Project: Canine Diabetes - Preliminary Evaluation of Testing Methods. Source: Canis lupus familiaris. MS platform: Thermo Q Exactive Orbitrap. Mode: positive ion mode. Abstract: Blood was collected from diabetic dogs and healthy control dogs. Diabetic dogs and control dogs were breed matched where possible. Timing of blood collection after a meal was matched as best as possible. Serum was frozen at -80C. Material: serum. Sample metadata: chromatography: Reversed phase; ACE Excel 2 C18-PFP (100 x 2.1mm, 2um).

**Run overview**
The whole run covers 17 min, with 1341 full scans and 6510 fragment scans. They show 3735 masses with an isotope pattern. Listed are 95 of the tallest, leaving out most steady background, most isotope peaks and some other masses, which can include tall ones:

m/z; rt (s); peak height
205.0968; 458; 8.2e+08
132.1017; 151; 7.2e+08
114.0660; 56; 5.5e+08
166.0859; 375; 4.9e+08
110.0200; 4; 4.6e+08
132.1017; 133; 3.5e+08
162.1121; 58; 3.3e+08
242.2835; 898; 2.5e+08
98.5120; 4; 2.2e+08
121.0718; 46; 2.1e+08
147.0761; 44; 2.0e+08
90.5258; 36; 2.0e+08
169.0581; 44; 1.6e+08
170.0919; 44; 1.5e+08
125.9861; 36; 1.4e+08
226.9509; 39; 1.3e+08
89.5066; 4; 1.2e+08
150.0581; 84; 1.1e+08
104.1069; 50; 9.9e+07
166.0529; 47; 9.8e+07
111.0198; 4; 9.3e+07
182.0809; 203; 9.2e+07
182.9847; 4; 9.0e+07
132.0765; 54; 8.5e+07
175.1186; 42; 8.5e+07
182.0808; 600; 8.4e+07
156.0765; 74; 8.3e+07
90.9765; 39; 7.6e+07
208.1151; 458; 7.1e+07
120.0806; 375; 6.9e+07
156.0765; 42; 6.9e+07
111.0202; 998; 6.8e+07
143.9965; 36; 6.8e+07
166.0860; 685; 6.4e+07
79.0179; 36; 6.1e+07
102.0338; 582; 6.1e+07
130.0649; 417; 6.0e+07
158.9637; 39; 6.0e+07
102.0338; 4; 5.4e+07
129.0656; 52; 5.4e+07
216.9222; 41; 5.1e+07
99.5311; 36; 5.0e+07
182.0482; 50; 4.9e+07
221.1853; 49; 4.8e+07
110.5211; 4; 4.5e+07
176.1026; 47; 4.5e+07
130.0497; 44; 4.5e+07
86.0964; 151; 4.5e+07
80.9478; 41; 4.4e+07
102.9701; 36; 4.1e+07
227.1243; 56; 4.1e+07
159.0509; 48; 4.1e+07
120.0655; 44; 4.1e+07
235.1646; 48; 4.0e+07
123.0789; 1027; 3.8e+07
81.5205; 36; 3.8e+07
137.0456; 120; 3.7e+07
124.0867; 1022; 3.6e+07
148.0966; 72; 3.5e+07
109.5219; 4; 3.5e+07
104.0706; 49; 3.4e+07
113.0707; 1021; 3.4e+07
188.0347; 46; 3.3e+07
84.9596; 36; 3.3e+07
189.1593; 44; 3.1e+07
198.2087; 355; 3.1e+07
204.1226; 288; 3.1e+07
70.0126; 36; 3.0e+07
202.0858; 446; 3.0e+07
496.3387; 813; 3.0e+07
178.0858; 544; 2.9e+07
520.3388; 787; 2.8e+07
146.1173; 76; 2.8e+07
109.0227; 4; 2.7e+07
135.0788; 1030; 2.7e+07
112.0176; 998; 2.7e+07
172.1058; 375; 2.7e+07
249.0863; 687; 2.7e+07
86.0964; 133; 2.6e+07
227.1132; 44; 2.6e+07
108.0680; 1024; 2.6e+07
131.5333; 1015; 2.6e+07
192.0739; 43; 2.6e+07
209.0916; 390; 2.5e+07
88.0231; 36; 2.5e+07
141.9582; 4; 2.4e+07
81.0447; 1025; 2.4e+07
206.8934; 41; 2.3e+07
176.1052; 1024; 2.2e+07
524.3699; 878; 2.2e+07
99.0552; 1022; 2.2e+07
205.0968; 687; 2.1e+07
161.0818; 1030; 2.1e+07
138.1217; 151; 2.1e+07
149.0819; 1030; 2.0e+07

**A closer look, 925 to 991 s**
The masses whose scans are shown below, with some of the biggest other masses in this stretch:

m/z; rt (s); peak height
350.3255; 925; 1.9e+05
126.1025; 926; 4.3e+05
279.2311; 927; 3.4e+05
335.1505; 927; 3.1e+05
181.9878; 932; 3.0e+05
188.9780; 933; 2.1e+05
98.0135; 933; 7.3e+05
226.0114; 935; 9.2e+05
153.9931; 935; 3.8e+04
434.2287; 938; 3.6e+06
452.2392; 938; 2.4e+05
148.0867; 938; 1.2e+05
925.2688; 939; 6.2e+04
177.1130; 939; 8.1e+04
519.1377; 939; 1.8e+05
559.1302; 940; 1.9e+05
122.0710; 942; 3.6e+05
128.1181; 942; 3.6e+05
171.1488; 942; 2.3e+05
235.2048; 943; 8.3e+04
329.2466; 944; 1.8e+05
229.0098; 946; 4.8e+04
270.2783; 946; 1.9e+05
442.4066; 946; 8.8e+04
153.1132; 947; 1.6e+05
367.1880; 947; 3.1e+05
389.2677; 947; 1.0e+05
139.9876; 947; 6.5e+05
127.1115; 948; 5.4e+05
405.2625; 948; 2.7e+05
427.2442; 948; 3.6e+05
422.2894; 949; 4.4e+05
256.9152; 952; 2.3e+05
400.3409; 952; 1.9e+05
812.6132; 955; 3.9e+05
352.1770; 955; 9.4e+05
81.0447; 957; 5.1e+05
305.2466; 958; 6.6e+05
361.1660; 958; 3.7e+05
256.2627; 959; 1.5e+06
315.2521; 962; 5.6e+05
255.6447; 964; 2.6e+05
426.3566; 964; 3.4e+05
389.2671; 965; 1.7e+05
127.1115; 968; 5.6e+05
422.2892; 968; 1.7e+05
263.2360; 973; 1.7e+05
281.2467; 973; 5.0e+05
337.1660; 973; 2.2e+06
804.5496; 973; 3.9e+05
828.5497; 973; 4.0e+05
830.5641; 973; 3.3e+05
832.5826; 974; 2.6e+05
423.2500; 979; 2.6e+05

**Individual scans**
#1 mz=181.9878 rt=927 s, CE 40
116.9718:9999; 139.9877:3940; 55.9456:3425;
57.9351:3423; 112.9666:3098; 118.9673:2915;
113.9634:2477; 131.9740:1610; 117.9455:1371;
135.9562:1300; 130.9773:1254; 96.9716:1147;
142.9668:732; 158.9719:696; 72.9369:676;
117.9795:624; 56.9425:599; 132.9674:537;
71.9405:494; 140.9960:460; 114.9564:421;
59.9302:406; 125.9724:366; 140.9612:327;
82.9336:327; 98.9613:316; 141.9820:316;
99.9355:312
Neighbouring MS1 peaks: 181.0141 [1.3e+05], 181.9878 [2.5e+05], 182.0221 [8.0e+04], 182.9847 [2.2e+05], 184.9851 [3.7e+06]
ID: Likely inorganic or metal-containing ion.

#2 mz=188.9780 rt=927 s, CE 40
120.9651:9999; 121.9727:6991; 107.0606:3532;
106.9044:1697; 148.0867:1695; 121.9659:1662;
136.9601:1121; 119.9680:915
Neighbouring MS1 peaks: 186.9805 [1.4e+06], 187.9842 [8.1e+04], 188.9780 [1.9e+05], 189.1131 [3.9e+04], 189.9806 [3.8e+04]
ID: Likely inorganic or metal-containing ion.

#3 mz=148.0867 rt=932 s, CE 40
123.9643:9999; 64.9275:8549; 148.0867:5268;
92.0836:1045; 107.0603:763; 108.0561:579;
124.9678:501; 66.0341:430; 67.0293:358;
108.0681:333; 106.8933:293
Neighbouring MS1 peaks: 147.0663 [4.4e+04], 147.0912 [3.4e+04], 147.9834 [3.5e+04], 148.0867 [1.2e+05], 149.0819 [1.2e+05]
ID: Tentative composition C8H10N3+. Some main peaks are unassigned, so the spectrum may be mixed.

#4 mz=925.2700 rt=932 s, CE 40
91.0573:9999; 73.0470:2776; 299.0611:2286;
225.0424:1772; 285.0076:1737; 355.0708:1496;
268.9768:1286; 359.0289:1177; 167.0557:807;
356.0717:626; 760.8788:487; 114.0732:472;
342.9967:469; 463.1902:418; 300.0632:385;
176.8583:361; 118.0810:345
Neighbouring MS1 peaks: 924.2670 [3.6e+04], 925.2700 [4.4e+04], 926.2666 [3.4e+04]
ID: Likely siloxane background ion.

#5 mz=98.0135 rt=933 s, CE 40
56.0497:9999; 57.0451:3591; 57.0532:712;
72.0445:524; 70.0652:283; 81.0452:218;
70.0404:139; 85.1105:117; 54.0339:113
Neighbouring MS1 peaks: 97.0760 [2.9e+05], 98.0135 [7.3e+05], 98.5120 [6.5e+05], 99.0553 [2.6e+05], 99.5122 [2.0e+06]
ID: No confident formula. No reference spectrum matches. The spectrum may be mixed.

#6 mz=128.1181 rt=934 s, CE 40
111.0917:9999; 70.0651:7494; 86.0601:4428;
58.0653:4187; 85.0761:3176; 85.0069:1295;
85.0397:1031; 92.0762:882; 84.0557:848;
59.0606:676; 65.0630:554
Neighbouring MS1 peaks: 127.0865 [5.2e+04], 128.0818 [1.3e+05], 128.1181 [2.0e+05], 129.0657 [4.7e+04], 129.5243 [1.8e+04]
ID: C6H14N3+; most likely C6H13N3 as [M+H]+. No structure assigned.
Peak formulas, by exact mass: 111.0917 C6H11N2+; 85.0761 C4H9N2+; 84.0557 C3H6N3+; 70.0651 C4H8N+; 59.0606 C2H7N2+; 58.0653 C3H8N+
Ranked candidates for C6H13N3 [M+H]+: 23% 2-(2-methyl-4,5-dihydroimidazol-1-yl)ethanamine, CC1=NCCN1CCN; 6% (2-methyl-1,4,5,6-tetrahydropyrimidin-6-yl)methanamine, CC1=NCCC(CN)N1; 4% 2,6-dimethyl-1,4,5,6-tetrahydropyrimidin-4-amine, CC1=NC(N)CC(C)N1; 67% something else

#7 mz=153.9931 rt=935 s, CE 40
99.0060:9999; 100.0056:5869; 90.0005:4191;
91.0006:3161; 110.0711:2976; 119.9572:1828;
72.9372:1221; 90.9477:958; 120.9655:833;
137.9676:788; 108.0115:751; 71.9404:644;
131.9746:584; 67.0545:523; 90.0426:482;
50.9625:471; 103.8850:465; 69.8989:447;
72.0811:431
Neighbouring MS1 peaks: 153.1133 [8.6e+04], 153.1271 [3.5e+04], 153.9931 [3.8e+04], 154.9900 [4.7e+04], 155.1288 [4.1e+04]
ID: No confident formula. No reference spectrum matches. The spectrum may be mixed.

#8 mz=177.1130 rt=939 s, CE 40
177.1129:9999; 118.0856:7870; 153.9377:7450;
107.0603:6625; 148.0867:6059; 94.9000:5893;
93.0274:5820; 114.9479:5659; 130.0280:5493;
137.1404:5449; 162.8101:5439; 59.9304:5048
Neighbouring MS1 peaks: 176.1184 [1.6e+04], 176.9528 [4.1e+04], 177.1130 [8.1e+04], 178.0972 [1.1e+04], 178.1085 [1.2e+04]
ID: Tentative composition C9H13N4+. This ion alone may not settle the call. Some main peaks are unassigned, so the spectrum may be mixed.

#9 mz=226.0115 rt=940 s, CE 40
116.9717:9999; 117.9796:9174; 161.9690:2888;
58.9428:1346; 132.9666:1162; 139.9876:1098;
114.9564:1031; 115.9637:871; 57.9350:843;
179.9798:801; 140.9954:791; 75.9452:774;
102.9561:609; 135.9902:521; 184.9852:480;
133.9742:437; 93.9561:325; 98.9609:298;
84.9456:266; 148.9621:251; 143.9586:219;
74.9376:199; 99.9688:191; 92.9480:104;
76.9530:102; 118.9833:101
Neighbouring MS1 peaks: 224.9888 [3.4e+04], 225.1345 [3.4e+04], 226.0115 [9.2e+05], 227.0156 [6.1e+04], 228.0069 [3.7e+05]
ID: Likely inorganic or metal-containing ion.

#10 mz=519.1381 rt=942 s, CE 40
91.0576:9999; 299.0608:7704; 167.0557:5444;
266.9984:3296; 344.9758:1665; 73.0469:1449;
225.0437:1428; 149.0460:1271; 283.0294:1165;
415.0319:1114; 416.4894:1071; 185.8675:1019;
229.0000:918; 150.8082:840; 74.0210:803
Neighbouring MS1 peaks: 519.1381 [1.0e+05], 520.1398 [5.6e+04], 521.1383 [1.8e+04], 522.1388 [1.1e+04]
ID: Likely siloxane background ion.

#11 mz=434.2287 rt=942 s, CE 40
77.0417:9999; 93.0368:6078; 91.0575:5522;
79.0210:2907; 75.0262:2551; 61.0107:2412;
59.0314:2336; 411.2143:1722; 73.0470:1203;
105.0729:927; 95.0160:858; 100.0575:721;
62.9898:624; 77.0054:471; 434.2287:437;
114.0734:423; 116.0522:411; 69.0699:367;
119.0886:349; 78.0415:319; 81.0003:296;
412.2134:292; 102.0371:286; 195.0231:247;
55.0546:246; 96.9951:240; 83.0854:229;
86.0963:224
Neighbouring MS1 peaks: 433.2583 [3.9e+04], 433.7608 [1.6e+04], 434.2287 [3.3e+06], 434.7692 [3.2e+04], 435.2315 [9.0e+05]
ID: Formula candidates: C23H36N3OS2+, score 0.12. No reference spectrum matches.

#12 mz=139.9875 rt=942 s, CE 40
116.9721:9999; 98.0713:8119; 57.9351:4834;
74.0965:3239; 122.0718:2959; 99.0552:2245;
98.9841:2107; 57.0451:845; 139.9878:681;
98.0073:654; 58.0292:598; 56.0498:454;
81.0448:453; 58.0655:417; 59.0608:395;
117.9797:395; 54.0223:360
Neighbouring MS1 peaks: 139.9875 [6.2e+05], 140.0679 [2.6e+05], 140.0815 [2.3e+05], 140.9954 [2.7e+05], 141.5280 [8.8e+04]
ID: Likely inorganic or metal-containing ion. This scan alone may not settle the call.

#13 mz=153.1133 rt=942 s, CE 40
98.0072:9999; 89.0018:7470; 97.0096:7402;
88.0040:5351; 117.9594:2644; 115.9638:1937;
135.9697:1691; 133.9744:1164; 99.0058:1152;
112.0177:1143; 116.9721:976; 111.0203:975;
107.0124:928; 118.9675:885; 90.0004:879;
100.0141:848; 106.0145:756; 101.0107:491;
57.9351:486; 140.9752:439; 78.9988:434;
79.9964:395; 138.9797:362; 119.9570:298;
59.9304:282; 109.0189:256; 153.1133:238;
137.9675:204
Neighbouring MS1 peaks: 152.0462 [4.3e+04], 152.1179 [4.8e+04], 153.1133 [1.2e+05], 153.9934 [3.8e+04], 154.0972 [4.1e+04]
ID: Composition C7H13N4+; not identified further. This ion alone may not settle the call. Some main peaks are unassigned, so the spectrum may be mixed.

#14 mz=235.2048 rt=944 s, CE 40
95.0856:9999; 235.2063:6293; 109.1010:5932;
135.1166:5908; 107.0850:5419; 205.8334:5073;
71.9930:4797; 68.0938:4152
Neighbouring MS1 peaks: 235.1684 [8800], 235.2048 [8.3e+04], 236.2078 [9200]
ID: Tentative composition C16H27O+.
Peak formulas, by exact mass: 235.2063 C16H27O+ precursor; 135.1166 C10H15+; 109.1010 C8H13+; 107.0850 C8H11+; 95.0856 C7H11+
Ranked candidates for C16H26O [M+H]+: 5% CC1(C)CCCC2(C)C1=CCC1(C)OCCC12; 5% C=CCC(C)(C)C(=O)CC1CC=C(C)C1(C)C; 90% something else

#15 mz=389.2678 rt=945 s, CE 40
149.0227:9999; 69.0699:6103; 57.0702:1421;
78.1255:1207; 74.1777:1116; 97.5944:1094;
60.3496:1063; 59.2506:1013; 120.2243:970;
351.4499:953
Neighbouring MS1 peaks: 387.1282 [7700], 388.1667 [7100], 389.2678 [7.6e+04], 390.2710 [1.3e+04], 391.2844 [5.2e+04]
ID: Tentative composition C24H37O4+. Class: Benzene and substituted derivatives.
Peak formulas, by exact mass: 149.0227 C8H5O3+; 69.0699 C5H9+; 57.0702 C4H9+
Ranked candidates for C24H36O4 [M+H]+: 16% 2-[(E)-hexadec-4-enoxy]carbonylbenzoic acid, CCCCCCCCCCCC=CCCCOC(=O)c1ccccc1C(=O)O; 4% 2-O-(2-cyclohexylethyl) 1-O-octyl benzene-1,2-dicarboxylate, CCCCCCCCOC(=O)c1ccccc1C(=O)OCCC1CCCCC1; 80% something else

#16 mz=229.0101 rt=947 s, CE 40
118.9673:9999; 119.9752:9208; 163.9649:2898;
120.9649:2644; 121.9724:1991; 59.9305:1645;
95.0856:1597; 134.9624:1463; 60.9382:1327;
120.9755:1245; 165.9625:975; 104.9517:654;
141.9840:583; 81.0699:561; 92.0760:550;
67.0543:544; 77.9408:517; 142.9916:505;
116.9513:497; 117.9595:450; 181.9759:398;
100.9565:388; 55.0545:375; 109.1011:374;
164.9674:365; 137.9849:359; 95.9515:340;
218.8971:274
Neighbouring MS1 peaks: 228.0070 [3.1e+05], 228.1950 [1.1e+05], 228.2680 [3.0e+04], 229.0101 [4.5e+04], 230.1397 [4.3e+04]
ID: Likely inorganic or metal-containing ion.

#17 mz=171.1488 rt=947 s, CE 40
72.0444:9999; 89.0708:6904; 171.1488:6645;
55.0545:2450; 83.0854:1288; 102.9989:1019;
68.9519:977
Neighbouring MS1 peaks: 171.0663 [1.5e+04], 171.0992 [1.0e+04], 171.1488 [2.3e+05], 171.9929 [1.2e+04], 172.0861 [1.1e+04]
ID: C9H19N2O+; most likely C9H18N2O as [M+H]+. No structure assigned.
Peak formulas, by exact mass: 171.1488 C9H19N2O+ precursor; 89.0708 C3H9N2O+; 83.0854 C6H11+; 72.0444 C3H6NO+; 55.0545 C4H7+
Ranked candidates for C9H18N2O [M+H]+: 28% 3-Cyclohexyl-1,1-dimethylurea, CN(C)C(=O)NC1CCCCC1; 72% something else

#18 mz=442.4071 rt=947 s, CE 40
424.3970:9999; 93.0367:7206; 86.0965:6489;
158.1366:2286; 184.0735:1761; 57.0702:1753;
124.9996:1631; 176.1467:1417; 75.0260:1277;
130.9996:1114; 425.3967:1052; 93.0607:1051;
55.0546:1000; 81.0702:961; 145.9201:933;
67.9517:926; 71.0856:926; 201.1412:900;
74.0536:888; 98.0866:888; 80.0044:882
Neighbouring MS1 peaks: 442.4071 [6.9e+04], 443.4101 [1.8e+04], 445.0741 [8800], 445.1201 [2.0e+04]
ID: Mass differences fit H2O to 424.3970. Formula candidates: C27H56NOS+, score 0.41. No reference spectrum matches.

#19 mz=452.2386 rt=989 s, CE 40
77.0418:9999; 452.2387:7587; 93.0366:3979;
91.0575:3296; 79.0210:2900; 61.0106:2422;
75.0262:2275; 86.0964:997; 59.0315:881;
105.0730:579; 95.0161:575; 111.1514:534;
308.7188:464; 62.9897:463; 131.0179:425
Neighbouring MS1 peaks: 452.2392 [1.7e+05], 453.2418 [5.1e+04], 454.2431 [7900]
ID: Formula candidates: C23H38N3O2S2+, score 0.24. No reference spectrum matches.

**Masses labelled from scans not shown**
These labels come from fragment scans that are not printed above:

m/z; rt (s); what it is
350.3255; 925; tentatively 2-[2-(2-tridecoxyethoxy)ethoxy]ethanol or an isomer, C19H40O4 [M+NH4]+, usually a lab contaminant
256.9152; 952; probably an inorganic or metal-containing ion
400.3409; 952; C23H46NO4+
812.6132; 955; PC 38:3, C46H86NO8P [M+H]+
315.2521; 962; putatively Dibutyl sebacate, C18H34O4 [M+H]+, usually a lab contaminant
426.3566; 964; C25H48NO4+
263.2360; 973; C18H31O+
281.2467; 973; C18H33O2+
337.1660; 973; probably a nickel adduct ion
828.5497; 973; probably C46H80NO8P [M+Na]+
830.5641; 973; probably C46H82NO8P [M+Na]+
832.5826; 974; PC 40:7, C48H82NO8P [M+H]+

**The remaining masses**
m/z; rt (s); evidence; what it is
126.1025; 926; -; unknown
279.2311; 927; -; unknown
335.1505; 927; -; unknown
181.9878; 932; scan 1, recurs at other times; probably an inorganic or metal-containing ion (perhaps background, or a peak's tail)
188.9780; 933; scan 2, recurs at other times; probably an inorganic or metal-containing ion (perhaps background, or a peak's tail)
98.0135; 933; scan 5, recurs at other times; unknown (perhaps background, or a peak's tail)
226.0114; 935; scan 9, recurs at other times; probably an inorganic or metal-containing ion (perhaps background, or a peak's tail)
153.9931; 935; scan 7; unknown
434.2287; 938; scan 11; unknown
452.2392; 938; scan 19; unknown
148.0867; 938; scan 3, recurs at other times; tentatively C8H10N3+ (the spectrum may be mixed) (perhaps background, or a peak's tail)
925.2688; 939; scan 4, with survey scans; probably an isotope peak of 924.2684
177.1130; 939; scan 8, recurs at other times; tentatively C9H13N4+ (the spectrum may be mixed) (perhaps background, or a peak's tail)
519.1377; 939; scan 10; probably a siloxane background ion
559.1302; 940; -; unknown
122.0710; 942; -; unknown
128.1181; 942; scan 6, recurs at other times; probably C6H13N3 [M+H]+ (perhaps background, or a peak's tail)
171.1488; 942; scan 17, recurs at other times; probably C9H18N2O [M+H]+ (perhaps background, or a peak's tail)
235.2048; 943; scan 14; tentatively C16H27O+
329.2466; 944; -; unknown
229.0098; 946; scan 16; probably an inorganic or metal-containing ion
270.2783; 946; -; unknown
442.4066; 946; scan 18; unknown
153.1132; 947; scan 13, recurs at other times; probably C7H13N4+ (the spectrum may be mixed) (perhaps background, or a peak's tail)
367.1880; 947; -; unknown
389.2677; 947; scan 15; tentatively C24H37O4+
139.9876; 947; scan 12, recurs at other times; probably an inorganic or metal-containing ion (perhaps background, or a peak's tail)
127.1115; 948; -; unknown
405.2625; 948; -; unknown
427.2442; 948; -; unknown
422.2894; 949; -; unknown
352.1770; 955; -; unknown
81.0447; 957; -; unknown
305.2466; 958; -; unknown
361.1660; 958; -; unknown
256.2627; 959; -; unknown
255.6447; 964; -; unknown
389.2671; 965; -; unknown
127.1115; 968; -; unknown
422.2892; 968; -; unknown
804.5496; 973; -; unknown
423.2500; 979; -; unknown